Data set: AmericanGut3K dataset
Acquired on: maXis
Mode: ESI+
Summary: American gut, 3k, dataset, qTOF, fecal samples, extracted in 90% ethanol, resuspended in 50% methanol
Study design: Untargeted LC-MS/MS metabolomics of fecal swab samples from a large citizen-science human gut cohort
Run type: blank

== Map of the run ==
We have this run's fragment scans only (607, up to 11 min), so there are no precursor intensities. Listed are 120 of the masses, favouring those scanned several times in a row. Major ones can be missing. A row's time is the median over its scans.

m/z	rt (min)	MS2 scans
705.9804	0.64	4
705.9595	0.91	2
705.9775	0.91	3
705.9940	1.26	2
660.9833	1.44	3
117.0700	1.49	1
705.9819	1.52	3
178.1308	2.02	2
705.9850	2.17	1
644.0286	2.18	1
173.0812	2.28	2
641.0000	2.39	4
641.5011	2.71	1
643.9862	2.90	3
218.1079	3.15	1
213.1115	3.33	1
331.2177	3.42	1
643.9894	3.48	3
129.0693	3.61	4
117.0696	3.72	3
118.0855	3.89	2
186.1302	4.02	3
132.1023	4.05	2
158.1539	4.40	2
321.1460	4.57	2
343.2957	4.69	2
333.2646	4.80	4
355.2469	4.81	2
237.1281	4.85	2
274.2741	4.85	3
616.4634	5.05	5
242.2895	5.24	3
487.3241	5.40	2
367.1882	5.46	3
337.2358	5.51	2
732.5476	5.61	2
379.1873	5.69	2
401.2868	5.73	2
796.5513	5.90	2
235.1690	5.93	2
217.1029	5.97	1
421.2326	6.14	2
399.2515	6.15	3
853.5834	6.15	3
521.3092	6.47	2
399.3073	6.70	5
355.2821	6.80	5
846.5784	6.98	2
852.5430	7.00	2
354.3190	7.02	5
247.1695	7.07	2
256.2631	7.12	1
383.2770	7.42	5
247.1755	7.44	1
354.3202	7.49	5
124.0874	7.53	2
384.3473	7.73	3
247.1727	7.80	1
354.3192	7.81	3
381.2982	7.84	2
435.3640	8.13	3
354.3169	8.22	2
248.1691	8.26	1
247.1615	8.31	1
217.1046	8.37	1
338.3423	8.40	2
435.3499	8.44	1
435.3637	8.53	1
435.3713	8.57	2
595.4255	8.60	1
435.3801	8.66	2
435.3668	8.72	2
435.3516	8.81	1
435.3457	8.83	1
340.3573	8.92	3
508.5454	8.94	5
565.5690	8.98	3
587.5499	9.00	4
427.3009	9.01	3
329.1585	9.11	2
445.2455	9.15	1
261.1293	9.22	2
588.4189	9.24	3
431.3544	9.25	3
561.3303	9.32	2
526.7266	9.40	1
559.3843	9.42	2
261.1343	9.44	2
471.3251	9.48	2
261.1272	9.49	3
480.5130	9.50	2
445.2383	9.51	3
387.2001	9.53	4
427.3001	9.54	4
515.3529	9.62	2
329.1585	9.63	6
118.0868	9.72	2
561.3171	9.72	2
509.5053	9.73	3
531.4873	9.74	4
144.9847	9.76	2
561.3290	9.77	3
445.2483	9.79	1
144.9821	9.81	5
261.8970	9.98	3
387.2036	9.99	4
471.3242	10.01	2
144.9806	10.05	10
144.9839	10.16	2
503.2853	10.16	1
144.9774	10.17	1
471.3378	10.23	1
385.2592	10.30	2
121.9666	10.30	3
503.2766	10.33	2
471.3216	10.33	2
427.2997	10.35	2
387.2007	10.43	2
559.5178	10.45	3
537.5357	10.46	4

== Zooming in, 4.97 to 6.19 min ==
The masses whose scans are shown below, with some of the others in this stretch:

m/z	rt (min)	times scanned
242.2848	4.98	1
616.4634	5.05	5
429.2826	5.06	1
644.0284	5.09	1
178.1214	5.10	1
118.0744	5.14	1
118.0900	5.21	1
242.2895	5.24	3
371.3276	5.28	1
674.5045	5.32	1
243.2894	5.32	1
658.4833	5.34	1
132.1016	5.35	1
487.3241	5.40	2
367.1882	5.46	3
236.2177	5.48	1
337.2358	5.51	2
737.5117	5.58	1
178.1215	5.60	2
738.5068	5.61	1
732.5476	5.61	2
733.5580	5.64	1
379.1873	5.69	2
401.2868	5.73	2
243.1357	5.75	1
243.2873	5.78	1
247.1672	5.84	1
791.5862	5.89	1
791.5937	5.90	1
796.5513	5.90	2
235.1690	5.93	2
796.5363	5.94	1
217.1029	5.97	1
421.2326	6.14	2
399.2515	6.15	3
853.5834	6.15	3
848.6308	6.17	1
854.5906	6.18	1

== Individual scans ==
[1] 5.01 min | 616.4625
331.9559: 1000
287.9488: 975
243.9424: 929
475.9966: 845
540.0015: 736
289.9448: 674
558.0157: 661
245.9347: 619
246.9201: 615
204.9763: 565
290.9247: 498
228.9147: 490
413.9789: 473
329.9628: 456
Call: Tentative composition C30H66NO11+. This scan alone may not settle the call. Some main peaks are unassigned, so the spectrum may be mixed.

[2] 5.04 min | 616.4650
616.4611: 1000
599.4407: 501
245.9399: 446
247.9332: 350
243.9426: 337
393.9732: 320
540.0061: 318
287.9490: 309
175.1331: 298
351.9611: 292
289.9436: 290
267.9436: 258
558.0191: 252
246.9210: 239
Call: Tentative composition C30H66NO11+. This scan alone may not settle the call. Some main peaks are unassigned, so the spectrum may be mixed.

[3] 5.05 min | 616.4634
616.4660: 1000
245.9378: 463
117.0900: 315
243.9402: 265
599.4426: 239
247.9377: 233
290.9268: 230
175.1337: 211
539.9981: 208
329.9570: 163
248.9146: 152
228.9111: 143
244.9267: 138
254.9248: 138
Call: Tentative composition C30H66NO11+. Some main peaks are unassigned, so the spectrum may be mixed.

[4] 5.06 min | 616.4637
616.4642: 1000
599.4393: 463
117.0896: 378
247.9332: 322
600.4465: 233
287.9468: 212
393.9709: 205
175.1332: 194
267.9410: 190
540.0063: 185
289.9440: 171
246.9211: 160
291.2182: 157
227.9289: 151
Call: Tentative composition C30H66NO11+. This scan alone may not settle the call. Some main peaks are unassigned, so the spectrum may be mixed.

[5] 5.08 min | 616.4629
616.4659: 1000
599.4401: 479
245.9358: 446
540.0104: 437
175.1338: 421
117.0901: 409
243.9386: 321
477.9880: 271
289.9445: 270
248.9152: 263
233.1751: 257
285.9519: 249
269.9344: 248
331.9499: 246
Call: Tentative composition C30H66NO11+. This scan alone may not settle the call. Some main peaks are unassigned, so the spectrum may be mixed.

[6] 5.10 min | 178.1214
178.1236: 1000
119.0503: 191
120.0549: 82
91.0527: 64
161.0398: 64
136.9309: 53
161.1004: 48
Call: The ion is C11H16NO+. This scan alone may not settle the call.

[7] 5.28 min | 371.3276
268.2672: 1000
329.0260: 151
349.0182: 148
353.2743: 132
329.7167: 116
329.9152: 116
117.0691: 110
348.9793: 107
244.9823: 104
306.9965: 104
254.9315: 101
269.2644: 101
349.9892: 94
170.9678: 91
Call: The ion is C21H43N2O3+. This scan alone may not settle the call. Some main peaks are unassigned, so the spectrum may be mixed.

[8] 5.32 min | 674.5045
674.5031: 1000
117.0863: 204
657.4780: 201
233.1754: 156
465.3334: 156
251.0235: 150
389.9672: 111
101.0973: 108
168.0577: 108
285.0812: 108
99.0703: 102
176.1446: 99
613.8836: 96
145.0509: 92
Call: The ion is C33H72NO12+. This scan alone may not settle the call.

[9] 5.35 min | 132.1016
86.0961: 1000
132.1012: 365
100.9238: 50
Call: Tentatively Leucine, CC(C)CC(N)C(=O)O or a related isomer (C6H13NO2, [M+H]+). Estimated probability 0.56. Likely class: Carboxylic acids and derivatives. This scan alone may not settle the call.
Assigned peaks:
132.1012 = C6H14NO2+ (precursor)
86.0961 = C5H12N+ (CH2O2 lost)

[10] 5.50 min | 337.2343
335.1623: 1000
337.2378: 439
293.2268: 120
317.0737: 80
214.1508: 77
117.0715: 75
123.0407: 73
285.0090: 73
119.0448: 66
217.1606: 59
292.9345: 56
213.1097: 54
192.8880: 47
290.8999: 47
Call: The ion is C18H34NaO4+. This ion alone may not settle the call. Some main peaks are unassigned, so the spectrum may be mixed.

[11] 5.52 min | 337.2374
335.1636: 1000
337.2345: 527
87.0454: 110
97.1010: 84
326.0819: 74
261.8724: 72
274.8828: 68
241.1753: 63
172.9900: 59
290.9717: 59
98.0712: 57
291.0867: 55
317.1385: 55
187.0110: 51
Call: Tentative composition C20H33O4+. This scan alone may not settle the call.

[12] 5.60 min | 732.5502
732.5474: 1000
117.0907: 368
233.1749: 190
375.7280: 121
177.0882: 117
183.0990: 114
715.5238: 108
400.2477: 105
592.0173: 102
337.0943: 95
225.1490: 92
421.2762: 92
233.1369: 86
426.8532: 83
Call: Tentative composition C36H78NO13+. This scan alone may not settle the call.

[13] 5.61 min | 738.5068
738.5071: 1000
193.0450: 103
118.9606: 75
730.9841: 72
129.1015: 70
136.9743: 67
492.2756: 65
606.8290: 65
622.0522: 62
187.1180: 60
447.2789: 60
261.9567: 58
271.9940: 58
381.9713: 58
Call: Tentative composition C39H74NNaO8P+. This scan alone may not settle the call.

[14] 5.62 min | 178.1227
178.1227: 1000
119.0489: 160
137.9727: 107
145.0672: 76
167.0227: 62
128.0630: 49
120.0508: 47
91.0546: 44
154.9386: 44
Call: The ion is C11H16NO+.

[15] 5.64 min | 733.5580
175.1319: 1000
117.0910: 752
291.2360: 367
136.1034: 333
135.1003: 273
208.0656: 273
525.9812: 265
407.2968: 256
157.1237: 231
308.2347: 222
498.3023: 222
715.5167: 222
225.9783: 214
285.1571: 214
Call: Fragments with one fitting formula: 135.1003 C6H15O3+, 117.0910 C6H13O2+. No confident formula. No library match.

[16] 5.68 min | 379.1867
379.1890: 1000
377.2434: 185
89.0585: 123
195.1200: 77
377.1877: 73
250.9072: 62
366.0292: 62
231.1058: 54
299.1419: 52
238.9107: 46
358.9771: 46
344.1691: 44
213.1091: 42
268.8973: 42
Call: Tentative composition C22H28NaO4+. This scan alone may not settle the call.

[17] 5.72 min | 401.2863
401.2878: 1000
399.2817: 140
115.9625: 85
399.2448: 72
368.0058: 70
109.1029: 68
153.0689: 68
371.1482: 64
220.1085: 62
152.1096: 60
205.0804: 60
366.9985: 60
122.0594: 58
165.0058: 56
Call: Tentative composition C20H42NaO6+. This ion alone may not settle the call.

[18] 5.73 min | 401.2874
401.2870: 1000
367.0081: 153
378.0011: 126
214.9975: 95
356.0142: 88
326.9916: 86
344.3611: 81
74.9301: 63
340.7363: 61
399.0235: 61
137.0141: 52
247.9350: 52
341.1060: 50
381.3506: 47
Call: Tentative composition C20H42NaO6+. This ion alone may not settle the call.

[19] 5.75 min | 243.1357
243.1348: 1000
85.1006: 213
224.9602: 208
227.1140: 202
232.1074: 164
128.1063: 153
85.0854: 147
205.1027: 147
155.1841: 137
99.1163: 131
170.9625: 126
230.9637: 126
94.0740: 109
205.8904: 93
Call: Tentative composition C14H20NaO2+. This scan alone may not settle the call.

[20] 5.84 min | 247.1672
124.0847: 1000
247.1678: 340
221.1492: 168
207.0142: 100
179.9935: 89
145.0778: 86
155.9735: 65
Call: Tentative composition C12H19N6+. This scan alone may not settle the call. Some main peaks are unassigned, so the spectrum may be mixed.

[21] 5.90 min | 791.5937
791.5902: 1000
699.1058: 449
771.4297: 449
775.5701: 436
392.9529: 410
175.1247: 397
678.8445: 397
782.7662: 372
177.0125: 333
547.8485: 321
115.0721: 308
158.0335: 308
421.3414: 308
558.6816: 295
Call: Tentative composition C42H84N2O9P+. This scan alone may not settle the call.

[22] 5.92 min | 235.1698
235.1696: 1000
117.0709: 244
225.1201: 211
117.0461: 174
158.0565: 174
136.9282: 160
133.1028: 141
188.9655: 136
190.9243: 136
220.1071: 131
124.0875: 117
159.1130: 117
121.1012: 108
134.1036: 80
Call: Tentative composition C15H23O2+.

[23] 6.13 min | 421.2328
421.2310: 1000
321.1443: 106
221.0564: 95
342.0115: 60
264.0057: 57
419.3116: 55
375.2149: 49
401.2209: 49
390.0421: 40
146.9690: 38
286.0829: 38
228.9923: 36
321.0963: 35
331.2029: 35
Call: [M+Na]+ of C18H39O7P; probably Tri(butoxyethyl)phosphate, CCCCOCCOP(=O)(OCCOCCCC)OCCOCCCC or a near isomer.

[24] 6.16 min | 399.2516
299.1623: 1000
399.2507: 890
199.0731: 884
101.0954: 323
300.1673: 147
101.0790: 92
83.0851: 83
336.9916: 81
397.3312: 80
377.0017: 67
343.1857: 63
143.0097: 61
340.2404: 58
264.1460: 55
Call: Elutes with scan 23, and the two masses fit one molecule, C18H39O7P, as [M+Na]+ there and [M+H]+ here. C18H39O7P, [M+H]+: Tri(butoxyethyl)phosphate or an isomer (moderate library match). O(CCOCCCC)P(=O)(OCCOCCCC)OCCOCCCC. Class: Organic phosphoric acids and derivatives.
Assigned peaks:
399.2507 = C18H40O7P+ (precursor)
299.1623 = C12H28O6P+
199.0731 = C6H16O5P+
143.0097 = C2H8O5P+
101.0954 = C6H13O+
83.0851 = C6H11+

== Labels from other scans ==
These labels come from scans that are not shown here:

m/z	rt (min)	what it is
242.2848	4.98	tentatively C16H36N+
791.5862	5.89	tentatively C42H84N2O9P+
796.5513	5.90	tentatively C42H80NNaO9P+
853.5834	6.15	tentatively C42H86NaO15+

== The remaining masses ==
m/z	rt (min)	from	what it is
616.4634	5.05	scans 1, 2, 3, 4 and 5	tentatively C30H66NO11+ (the spectrum may be mixed)
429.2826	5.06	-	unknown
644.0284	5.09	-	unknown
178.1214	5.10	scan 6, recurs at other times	probably C11H16NO+ (perhaps background, or a peak's tail)
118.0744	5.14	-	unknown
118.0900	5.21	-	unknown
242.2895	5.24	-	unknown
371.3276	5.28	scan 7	probably C21H43N2O3+ (the spectrum may be mixed)
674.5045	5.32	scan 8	probably C33H72NO12+
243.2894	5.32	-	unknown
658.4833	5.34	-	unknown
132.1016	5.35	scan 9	tentatively Leucine or an isomer, C6H13NO2 [M+H]+
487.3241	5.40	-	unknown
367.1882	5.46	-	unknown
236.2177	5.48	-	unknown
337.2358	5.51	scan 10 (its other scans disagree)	probably C18H34NaO4+ (the spectrum may be mixed)
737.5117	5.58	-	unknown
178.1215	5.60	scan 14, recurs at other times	probably C11H16NO+ (perhaps background, or a peak's tail)
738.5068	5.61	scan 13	tentatively C39H74NNaO8P+
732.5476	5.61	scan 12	tentatively C36H78NO13+
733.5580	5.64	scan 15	unknown
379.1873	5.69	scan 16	tentatively C22H28NaO4+
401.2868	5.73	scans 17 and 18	tentatively C20H42NaO6+
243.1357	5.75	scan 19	tentatively C14H20NaO2+
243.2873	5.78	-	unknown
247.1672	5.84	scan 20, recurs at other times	tentatively C12H19N6+ (the spectrum may be mixed) (perhaps background, or a peak's tail)
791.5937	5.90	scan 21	tentatively C42H84N2O9P+
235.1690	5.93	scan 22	tentatively C15H23O2+
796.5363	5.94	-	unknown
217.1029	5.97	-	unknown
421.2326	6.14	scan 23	likely Tri(butoxyethyl)phosphate or an isomer, C18H39O7P [M+Na]+, usually a lab contaminant
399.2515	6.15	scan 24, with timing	probably [M+H]+ of the molecule that gives 421.2326 (likely Tri(butoxyethyl)phosphate or an isomer), usually a lab contaminant
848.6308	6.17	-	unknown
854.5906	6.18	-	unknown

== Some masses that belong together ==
- At 6.14 min, 2 masses probably come from one molecule, likely Tri(butoxyethyl)phosphate or an isomer (C18H39O7P), usually a lab contaminant: 421.2326 [M+Na]+ and 399.2515 [M+H]+.